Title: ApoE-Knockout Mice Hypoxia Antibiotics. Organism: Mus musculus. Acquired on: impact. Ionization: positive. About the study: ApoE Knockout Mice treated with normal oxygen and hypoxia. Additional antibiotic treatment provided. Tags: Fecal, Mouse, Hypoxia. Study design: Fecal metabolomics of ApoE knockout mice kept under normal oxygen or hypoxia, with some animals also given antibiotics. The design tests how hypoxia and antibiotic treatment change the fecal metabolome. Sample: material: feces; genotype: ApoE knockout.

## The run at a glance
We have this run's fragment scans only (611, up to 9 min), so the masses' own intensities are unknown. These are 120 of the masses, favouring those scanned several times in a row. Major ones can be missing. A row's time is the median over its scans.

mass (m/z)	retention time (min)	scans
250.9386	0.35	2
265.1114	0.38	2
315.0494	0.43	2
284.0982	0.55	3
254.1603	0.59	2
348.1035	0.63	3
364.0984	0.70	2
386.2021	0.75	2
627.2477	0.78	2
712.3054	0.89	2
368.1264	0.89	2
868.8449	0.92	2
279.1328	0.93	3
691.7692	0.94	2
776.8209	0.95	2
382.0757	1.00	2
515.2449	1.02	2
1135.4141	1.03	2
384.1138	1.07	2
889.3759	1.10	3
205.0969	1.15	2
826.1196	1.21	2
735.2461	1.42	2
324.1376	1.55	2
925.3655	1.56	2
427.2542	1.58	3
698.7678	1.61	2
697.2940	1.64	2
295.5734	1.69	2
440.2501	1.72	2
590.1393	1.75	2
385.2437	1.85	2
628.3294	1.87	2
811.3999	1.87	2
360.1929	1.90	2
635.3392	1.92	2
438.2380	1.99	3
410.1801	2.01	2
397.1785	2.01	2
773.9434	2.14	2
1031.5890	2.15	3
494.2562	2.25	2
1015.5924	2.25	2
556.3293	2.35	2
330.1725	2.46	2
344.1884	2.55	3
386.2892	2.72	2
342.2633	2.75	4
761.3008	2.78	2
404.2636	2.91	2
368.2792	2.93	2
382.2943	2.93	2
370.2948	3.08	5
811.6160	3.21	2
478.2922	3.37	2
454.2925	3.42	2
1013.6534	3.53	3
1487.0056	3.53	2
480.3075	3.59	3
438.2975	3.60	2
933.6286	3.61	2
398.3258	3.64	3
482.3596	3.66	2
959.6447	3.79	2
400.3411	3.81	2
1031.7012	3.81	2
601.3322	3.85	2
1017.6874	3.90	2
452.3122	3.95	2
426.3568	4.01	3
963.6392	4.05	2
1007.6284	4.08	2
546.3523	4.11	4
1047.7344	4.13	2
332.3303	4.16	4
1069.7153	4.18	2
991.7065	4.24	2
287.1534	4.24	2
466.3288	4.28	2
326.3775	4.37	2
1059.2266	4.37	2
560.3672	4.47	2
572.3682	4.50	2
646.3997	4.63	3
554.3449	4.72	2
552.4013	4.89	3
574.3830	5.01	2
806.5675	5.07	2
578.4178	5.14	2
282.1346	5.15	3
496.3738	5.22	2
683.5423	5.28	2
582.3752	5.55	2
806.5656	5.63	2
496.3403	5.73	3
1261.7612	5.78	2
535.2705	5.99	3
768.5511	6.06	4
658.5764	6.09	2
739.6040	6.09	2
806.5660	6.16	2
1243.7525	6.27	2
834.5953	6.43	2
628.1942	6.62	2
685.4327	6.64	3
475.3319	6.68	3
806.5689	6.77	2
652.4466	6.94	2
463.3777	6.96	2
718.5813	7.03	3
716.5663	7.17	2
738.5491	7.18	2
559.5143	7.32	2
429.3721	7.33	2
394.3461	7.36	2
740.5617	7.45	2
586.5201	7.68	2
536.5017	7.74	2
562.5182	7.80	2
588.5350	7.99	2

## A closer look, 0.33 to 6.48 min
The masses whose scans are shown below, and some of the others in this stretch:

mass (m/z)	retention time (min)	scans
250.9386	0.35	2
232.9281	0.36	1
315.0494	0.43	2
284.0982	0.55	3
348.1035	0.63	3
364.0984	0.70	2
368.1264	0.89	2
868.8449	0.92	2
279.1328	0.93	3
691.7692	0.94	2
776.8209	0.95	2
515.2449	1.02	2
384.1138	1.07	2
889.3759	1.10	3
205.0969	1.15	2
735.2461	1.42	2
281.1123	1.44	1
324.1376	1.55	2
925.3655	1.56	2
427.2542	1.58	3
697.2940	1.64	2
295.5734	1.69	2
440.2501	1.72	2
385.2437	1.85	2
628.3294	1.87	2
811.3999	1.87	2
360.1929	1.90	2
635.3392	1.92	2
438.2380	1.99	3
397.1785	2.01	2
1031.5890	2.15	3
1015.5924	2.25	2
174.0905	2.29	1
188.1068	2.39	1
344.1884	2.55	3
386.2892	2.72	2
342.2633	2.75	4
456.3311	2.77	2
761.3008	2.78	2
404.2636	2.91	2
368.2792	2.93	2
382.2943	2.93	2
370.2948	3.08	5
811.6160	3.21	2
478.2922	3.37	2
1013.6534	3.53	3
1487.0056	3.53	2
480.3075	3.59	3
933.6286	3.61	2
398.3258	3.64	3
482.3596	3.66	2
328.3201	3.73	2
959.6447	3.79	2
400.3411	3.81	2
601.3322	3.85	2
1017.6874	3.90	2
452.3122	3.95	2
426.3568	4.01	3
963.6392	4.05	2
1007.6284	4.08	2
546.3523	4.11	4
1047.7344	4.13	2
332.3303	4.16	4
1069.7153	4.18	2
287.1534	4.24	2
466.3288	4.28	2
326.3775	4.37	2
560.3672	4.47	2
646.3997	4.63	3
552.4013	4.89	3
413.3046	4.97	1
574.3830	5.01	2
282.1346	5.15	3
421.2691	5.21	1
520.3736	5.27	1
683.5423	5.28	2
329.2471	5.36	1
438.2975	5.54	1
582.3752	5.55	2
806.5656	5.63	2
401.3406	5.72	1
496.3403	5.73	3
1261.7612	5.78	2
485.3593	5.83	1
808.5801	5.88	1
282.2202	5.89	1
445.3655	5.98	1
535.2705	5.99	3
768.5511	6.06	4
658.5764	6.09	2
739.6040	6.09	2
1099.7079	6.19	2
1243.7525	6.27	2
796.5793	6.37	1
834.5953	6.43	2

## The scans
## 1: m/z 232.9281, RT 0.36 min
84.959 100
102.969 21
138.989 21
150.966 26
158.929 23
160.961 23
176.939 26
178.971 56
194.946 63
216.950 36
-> Likely inorganic or metal-containing ion.

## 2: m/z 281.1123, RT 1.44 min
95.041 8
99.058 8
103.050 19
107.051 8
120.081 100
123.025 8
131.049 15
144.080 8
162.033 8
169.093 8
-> Likely formula C13H16N2O5 ([M+H]+, ion C13H17N2O5+).
Ranked candidates for C13H16N2O5 [M+H]+: H-phe-asp-oh, NC(Cc1ccccc1)C(=O)NC(CC(=O)O)C(=O)O, p=0.34; Asp-Phe, NC(CC(=O)O)C(=O)NC(Cc1ccccc1)C(=O)O, p=0.22; none of these, p=0.44
Peak assignments: 144.080 C10H10N+; 131.049 C9H7O+; 120.081 C8H10N+; 103.050 C3H7N2O2+

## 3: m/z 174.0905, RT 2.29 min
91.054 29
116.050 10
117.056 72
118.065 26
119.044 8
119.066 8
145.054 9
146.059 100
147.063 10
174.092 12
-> Likely formula C11H11NO ([M+H]+, ion C11H12NO+).
Ranked candidates for C11H11NO [M+H]+: 8-ethoxyquinoline, CCOc1cccc2cccnc12, p=0.18; none of these, p=0.82
Peak assignments: 174.092 C11H12NO+ (precursor); 146.059 C9H8NO+ (C2H4 lost); 118.065 C8H8N+ (C3H4O lost); 117.056 C8H7N+•; 116.050 C8H6N+ (C3H6O lost); 91.054 C7H7+ (C4H5NO lost)

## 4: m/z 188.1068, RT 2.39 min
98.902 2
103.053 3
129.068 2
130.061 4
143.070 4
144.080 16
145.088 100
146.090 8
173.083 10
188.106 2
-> The ion is C12H14NO+. Possibly formed in the source.
Peak assignments: 188.106 C12H14NO+ (precursor); 173.083 C11H11NO+•; 145.088 C10H11N+•; 144.080 C10H10N+ (C2H4O lost)

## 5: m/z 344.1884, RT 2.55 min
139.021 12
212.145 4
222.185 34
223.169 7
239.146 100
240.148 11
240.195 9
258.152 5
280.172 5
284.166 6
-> Tentative composition C17H30NO4S+.
Peak assignments: 284.166 C15H26NO2S+ (C2H4O2 lost); 280.172 C16H26NOS+ (CH2O2 + H2O lost); 258.152 C13H24NO2S+ (C4H6O2 lost); 240.195 C14H26NO2+; 239.146 C14H23OS+; 223.169 C14H23O2+; 222.185 C14H24NO+; 212.145 C12H22NS+; 139.021 C7H7OS+

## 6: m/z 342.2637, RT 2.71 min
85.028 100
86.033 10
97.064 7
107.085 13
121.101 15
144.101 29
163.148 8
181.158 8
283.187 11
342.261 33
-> [M+H]+ of CAR 12:1, C19H35NO4 (rule-based lipid annotation). The chain is known only by its carbons and double bonds.
Peak assignments: 342.261 C19H36NO4+ (precursor); 181.158 C12H21O+; 144.101 C7H14NO2+; 121.101 C9H13+; 107.085 C8H11+; 97.064 C6H9O+; 85.028 C4H5O2+

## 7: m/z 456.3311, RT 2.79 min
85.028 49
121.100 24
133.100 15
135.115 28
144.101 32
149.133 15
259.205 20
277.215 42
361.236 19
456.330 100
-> [M+H]+ of CAR 18:2;O2, C25H45NO6 (rule-based lipid annotation). Only the carbons, unsaturation and extra oxygens of the chain are known.
Peak assignments: 456.330 C25H46NO6+ (precursor); 361.236 C22H33O4+; 277.215 C18H29O2+; 144.101 C7H14NO2+; 135.115 C10H15+; 133.100 C10H13+; 121.100 C9H13+; 85.028 C4H5O2+

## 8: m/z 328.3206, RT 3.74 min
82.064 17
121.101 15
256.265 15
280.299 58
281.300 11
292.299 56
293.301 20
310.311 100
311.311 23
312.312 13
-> The ion is C20H42NO2+.
Ranked candidates for C20H41NO2 [M+H]+: N,N-Dimethylsphingosine, CCCCCCCCCCCCCC=CC(O)C(CO)N(C)C, p=0.20; none of these, p=0.80
Peak assignments: 310.311 C20H40NO+ (H2O lost); 292.299 C20H38N+ (2 H2O lost); 280.299 C19H38N+ (CH4O2 lost); 121.101 C9H13+; 82.064 C5H8N+

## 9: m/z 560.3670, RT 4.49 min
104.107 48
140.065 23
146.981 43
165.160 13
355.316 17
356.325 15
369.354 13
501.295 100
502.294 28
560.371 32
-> Tentatively the lipid LPC 19:0 (C27H56NO7P, [M+Na]+).
Peak assignments: 560.371 C27H56NNaO7P+ (precursor); 501.295 C24H47NaO7P+ (C3H9N lost); 146.981 C2H5NaO4P+; 104.107 C5H14NO+

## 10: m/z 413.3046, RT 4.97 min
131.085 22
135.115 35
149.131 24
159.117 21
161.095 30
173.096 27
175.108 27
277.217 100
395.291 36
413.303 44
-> The ion is C27H41O3+.

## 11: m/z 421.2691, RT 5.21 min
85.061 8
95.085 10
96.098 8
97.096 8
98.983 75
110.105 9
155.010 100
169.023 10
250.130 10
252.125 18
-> Tentative composition C21H42O6P+. This scan alone may not settle the call.
Ranked candidates for C21H41O6P [M+H]+: CPA(18:0/0:0), CCCCCCCCCCCCCCCCCC(=O)OCC1COP(=O)(O)O1, p=0.22; CCCCCCCC=CCCCCCCCCC1OCC(COP(=O)(O)O)O1, p=0.08; CCCCCCCCC=CCCCCCCCC1OCC(COP(=O)(O)O)O1, p=0.05; none of these, p=0.65
Peak assignments: 155.010 C3H8O5P+; 95.085 C7H11+

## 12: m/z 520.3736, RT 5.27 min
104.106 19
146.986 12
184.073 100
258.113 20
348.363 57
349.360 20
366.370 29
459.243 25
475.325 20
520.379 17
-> Tentative composition C27H55NO6P+.

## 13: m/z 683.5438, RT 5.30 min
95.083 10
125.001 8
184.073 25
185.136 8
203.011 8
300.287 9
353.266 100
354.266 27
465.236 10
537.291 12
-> The ion is C38H76NaO8+. This scan alone may not settle the call.

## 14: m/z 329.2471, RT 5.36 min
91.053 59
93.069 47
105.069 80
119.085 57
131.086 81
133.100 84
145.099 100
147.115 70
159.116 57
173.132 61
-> The ion is C22H33O2+.
Peak assignments: 173.132 C13H17+; 159.116 C12H15+; 147.115 C11H15+; 133.100 C10H13+; 131.086 C10H11+; 119.085 C9H11+; 105.069 C8H9+; 93.069 C7H9+; 91.053 C7H7+

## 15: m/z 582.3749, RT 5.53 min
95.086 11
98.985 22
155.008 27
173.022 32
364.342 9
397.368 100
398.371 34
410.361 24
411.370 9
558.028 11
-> Likely the lipid LPS 22:0 (C28H56NO9P, [M+H]+). This scan alone may not settle the call.
Peak assignments: 410.361 C25H48NO3+; 397.368 C25H49O3+; 95.086 C7H11+

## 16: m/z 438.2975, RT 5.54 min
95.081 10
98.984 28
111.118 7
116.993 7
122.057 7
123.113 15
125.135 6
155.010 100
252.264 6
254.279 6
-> Tentative composition C21H45NO6P+.
Peak assignments: 155.010 C3H8O5P+; 98.984 H4O4P+

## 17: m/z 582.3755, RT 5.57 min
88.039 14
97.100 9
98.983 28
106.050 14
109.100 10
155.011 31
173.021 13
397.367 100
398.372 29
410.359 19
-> Tentatively the lipid LPS 22:0 (C28H56NO9P, [M+H]+).
Peak assignments: 410.359 C25H48NO3+; 397.367 C25H49O3+; 173.021 C3H10O6P+; 106.050 C3H8NO3+; 98.983 H4O4P+; 97.100 C7H13+; 88.039 C3H6NO2+

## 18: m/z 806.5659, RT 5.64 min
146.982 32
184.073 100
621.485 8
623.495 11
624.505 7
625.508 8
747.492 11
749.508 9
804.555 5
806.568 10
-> Likely formula C46H80NO8P ([M+H]+, ion C46H81NO8P+). Likely class: Glycerophospholipids.
Peak assignments: 806.568 C46H81NO8P+ (precursor); 749.508 C43H74O8P+ (C3H7N lost); 747.492 C43H72O8P+ (C3H9N lost); 184.073 C5H15NO4P+

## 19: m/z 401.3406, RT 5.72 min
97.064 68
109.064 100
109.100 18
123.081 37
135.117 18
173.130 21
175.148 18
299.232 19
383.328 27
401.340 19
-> Likely formula C27H44O2 ([M+H]+, ion C27H45O2+). Likely class: Steroids and steroid derivatives.
Ranked candidates for C27H44O2 [M+H]+: CC(C)CC(O)CC(C)C1CCC2C3CCC4=CC(=O)CCC4(C)C3CCC12C, p=0.35; CC(C)CCCC(C)C1(O)CCC2C3CCC4=CC(=O)CCC4(C)C3CCC21C, p=0.07; 3-oxocholest-4-en-26-ol, CC(CO)CCCC(C)C1CCC2C3CCC4=CC(=O)CCC4(C)C3CCC12C, p=0.05; none of these, p=0.53
Peak assignments: 401.340 C27H45O2+ (precursor); 383.328 C27H43O+ (H2O lost); 175.148 C13H19+; 135.117 C10H15+; 109.100 C8H13+; 109.064 C7H9O+; 97.064 C6H9O+

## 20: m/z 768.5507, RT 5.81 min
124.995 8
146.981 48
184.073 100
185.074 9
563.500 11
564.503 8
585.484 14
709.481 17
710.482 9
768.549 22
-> Tentative composition C43H79NO8P+.
Peak assignments: 768.549 C43H79NO8P+ (precursor); 709.481 C40H70O8P+ (C3H9N lost); 585.484 C38H65O4+; 563.500 C36H67O4+; 184.073 C5H15NO4P+

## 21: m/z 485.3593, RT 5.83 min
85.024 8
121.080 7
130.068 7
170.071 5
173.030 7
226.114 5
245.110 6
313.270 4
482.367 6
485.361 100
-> The ion is C29H50NaO4+. Another ion of the same compound would help confirm this.

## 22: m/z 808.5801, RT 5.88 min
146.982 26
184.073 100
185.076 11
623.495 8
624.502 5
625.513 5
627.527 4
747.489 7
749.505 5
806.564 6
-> Tentatively the lipid PC 38:5 (C46H82NO8P, [M+H]+).
Peak assignments: 749.505 C43H74O8P+ (C3H9N lost); 623.495 C34H72O7P+; 184.073 C5H15NO4P+

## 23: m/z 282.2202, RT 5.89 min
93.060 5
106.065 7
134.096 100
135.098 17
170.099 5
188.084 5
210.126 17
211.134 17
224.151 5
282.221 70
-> Likely formula C20H27N ([M+H]+, ion C20H28N+). This scan alone may not settle the call.
Ranked candidates for C20H27N [M+H]+: N-phenyl-4-(2,4,4-trimethylpentan-2-yl)aniline, CC(C)(C)CC(C)(C)c1ccc(Nc2ccccc2)cc1, p=0.29; DBDPA, CC(C)(C)c1ccc(Nc2ccc(C(C)(C)C)cc2)cc1, p=0.03; none of these, p=0.68
Peak assignments: 282.221 C20H28N+ (precursor); 211.134 C15H17N+•; 210.126 C15H16N+ (C5H12 lost); 134.096 C9H12N+; 106.065 C7H8N+

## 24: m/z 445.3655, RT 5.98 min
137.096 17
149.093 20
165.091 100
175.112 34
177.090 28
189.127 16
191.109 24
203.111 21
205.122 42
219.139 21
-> Tentative composition C29H49O3+.
Peak assignments: 205.122 C13H17O2+; 189.127 C13H17O+; 177.090 C11H13O2+; 175.112 C12H15O+; 165.091 C10H13O2+; 137.096 C9H13O+

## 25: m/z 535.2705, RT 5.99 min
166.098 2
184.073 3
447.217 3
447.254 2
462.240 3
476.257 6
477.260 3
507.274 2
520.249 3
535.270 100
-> Precursor loses CO to 507.274.

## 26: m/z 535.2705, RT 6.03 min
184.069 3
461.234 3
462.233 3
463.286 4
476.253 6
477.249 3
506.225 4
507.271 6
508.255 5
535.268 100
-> Unassigned.

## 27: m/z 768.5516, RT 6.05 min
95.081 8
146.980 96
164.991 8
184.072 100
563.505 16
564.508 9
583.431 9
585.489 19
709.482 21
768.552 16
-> Tentative composition C43H79NO8P+.
Peak assignments: 768.552 C43H79NO8P+ (precursor); 585.489 C41H63NO+•; 583.431 C30H64O8P+; 564.508 C32H71NO4P+; 563.505 C39H65NO+•; 184.072 C5H15NO4P+

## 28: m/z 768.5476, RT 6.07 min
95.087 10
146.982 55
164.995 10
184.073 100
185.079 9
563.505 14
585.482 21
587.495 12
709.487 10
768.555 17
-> Likely formula C43H78NO8P ([M+H]+, ion C43H79NO8P+). This scan alone may not settle the call.
Peak assignments: 768.555 C43H79NO8P+ (precursor); 563.505 C39H65NO+•; 184.073 C5H15NO4P+; 164.995 C4H6O5P+

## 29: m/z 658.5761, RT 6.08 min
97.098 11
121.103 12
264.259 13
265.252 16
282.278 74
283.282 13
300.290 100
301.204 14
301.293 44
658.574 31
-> Tentatively the lipid Cer 42:5;O3 (C42H75NO4, [M+H]+).
Peak assignments: 658.574 C42H76NO4+ (precursor); 301.204 C19H27NO2+•; 300.290 C18H38NO2+; 282.278 C18H36NO+; 265.252 C18H33O+

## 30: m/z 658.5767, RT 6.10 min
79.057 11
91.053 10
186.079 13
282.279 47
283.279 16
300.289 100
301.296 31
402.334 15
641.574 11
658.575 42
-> Tentatively the lipid Cer 42:5;O3 (C42H75NO4, [M+H]+).
Peak assignments: 658.575 C42H76NO4+ (precursor); 641.574 C42H75NO3+•; 402.334 C26H44NO2+; 300.289 C18H38NO2+; 282.279 C18H36NO+; 91.053 C7H7+

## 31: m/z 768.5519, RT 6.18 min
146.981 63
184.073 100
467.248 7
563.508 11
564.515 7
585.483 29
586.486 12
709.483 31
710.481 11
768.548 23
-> Tentative composition C43H79NO8P+.
Peak assignments: 768.548 C43H79NO8P+ (precursor); 585.483 C38H65O4+; 184.073 C5H15NO4P+

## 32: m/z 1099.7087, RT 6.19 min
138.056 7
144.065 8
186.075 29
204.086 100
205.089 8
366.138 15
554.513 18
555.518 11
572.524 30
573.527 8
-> Tentative composition C54H103N2O20+.
Peak assignments: 366.138 C14H24NO10+; 204.086 C8H14NO5+; 186.075 C8H12NO4+; 144.065 C6H10NO3+

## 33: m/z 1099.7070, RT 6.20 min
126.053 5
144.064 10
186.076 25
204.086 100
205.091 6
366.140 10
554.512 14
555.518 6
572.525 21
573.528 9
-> Tentative composition C54H103N2O20+.
Peak assignments: 204.086 C8H14NO5+; 186.076 C8H12NO4+; 144.064 C6H10NO3+; 126.053 C6H8NO2+

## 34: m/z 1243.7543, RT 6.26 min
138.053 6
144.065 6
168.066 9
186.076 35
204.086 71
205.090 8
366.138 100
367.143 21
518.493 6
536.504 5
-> Tentative composition C60H111N2O24+. This scan alone may not settle the call.
Ranked candidates for C60H110N2O24 [M+H]+: Gb4Cer t18:0/16:1, CCCCCCCCCC=CCCCCC(=O)NC(COC1OC(CO)C(OC2OC(CO)C(OC3OC(CO)C(O)C(OC4OC(CO)C(O)C(O)C4NC(C)=O)C3O)C(O)C2O)C(O)C1O)C(O)C(O)CCCCCCCCCCCCCC, p=0.20; GA1 t18:0/16:1, CCCCCCC=CCCCCCCCC(=O)NC(COC1OC(CO)C(OC2OC(CO)C(OC3OC(CO)C(O)C(OC4OC(CO)C(O)C(O)C4O)C3NC(C)=O)C(O)C2O)C(O)C1O)C(O)C(O)CCCCCCCCCCCCCC, p=0.19; iGb4Cer t18:0/16:1, CCCCCCCCCC=CCCCCC(=O)NC(COC1OC(CO)C(OC2OC(CO)C(O)C(OC3OC(CO)C(O)C(OC4OC(CO)C(O)C(O)C4NC(C)=O)C3O)C2O)C(O)C1O)C(O)C(O)CCCCCCCCCCCCCC, p=0.06; none of these, p=0.55
Peak assignments: 518.493 C34H64NO2+; 366.138 C14H24NO10+; 204.086 C8H14NO5+; 186.076 C8H12NO4+; 168.066 C8H10NO3+; 144.065 C6H10NO3+

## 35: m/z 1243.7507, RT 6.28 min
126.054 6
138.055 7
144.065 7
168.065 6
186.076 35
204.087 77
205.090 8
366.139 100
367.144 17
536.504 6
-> Tentatively iGb4Cer t18:0/16:1, CCCCCCC=CCCCCCCCC(=O)NC(COC1OC(CO)C(OC2OC(CO)C(O)C(OC3OC(CO)C(O)C(OC4OC(CO)C(O)C(O)C4NC(C)=O)C3O)C2O)C(O)C1O)C(O)C(O)CCCCCCCCCCCCCC or a related isomer (C60H110N2O24, [M+H]+). This scan alone may not settle the call.
Peak assignments: 366.139 C14H24NO10+; 204.087 C8H14NO5+; 186.076 C8H12NO4+; 168.065 C8H10NO3+; 144.065 C6H10NO3+; 138.055 C7H8NO2+; 126.054 C6H8NO2+

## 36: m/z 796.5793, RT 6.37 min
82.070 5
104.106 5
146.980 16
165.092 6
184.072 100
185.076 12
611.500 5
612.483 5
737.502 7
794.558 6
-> Tentative composition C45H83NO8P+.
Peak assignments: 184.072 C5H15NO4P+; 104.106 C5H14NO+

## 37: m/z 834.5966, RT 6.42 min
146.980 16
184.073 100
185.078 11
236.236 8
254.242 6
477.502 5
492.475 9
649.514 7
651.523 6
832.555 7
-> Likely formula C48H84NO8P ([M+H]+, ion C48H85NO8P+).
Peak assignments: 492.475 C32H62NO2+; 477.502 C33H65O+; 236.236 C16H30N+; 184.073 C5H15NO4P+

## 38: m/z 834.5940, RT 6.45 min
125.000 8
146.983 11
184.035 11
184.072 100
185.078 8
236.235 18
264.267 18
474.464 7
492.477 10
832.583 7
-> Likely formula C48H84NO8P ([M+H]+, ion C48H85NO8P+). This scan alone may not settle the call.
Peak assignments: 492.477 C32H62NO2+; 474.464 C32H60NO+; 264.267 C18H34N+; 236.235 C16H30N+; 184.072 C5H15NO4P+; 184.035 C8H8O5+•; 146.983 C4H4O4P+; 125.000 C2H6O4P+

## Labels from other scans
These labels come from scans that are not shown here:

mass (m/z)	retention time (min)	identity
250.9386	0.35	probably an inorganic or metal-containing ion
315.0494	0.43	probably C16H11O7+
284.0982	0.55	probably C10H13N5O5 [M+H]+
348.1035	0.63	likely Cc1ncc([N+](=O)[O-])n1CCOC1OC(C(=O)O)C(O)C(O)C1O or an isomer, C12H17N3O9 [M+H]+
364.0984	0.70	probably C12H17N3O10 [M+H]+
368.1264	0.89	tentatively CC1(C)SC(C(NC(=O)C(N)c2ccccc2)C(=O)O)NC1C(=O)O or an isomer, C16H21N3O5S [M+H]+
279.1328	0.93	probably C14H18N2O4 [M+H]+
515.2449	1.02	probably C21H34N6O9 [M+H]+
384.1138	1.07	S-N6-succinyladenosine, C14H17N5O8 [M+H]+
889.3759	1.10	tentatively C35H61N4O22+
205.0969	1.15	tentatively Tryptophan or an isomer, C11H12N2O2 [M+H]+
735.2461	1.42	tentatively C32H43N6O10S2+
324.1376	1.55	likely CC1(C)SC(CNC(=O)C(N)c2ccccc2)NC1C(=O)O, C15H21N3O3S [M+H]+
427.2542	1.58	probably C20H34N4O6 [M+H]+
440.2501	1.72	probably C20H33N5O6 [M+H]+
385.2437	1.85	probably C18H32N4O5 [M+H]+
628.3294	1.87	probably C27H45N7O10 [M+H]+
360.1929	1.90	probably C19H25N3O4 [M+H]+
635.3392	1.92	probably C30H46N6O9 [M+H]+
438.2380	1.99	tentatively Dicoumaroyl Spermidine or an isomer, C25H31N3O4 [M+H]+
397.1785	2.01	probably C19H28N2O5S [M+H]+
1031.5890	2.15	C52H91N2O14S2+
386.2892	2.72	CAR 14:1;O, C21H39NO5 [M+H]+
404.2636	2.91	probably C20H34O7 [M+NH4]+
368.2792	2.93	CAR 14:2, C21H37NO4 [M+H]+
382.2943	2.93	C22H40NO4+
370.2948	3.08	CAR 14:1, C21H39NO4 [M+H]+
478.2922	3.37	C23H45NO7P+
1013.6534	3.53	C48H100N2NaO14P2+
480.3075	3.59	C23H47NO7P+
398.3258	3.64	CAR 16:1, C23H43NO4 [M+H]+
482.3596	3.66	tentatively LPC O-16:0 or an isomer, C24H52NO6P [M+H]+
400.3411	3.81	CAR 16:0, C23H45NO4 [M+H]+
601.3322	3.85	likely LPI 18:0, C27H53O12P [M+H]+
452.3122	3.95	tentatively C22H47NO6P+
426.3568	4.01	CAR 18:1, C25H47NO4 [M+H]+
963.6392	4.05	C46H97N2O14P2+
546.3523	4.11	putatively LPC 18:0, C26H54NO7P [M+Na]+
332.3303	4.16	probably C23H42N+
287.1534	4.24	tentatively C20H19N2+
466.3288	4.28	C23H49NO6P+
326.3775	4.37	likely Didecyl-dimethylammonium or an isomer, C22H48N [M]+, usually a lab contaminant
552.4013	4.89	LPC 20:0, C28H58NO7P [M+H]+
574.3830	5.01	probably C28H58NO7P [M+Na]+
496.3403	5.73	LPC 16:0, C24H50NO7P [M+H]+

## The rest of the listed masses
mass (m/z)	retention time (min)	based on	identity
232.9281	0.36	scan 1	probably an inorganic or metal-containing ion
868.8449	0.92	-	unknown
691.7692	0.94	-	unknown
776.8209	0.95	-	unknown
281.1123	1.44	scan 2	probably C13H16N2O5 [M+H]+
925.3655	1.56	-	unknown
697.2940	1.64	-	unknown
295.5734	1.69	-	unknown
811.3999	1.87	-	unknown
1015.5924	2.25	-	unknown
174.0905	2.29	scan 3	probably C11H11NO [M+H]+
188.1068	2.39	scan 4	probably C12H14NO+
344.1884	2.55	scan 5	tentatively C17H30NO4S+
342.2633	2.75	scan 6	CAR 12:1, C19H35NO4 [M+H]+
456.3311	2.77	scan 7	CAR 18:2;O2, C25H45NO6 [M+H]+
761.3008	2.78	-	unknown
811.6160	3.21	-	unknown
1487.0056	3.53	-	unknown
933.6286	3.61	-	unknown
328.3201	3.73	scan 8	C20H42NO2+
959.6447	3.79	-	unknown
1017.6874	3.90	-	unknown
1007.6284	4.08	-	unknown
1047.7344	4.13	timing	probably [2M+H]+ of the molecule that gives 546.3523 (putatively LPC 18:0)
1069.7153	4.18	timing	probably [2M+Na]+ of the molecule that gives 546.3523 (putatively LPC 18:0)
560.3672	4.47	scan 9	tentatively LPC 19:0, C27H56NO7P [M+Na]+
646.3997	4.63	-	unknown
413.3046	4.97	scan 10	probably C27H41O3+
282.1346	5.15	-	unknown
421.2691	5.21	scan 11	tentatively C21H42O6P+
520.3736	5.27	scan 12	tentatively C27H55NO6P+
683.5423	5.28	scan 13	probably C38H76NaO8+
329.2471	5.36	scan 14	C22H33O2+
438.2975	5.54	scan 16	tentatively C21H45NO6P+
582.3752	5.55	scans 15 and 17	likely LPS 22:0, C28H56NO9P [M+H]+
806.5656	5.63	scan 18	probably C46H80NO8P [M+H]+
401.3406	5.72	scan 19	probably C27H44O2 [M+H]+
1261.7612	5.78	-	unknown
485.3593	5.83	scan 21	probably C29H50NaO4+
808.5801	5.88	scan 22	tentatively PC 38:5, C46H82NO8P [M+H]+
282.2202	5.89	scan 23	probably C20H27N [M+H]+
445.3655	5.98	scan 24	tentatively C29H49O3+
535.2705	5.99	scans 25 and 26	unknown
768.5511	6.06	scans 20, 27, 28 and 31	probably C43H78NO8P [M+H]+
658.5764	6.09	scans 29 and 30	tentatively Cer 42:5;O3, C42H75NO4 [M+H]+
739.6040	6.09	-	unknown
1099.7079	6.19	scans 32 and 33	tentatively C54H103N2O20+
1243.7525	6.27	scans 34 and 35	tentatively iGb4Cer t18:0/16:1 or an isomer, C60H110N2O24 [M+H]+
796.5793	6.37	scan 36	tentatively C45H83NO8P+
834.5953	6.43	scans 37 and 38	probably C48H84NO8P [M+H]+

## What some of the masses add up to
- At 4.11 min, 3 masses probably come from one molecule, putatively LPC 18:0 (C26H54NO7P): 546.3523 [M+Na]+, 1047.7344 [2M+H]+ and 1069.7153 [2M+Na]+.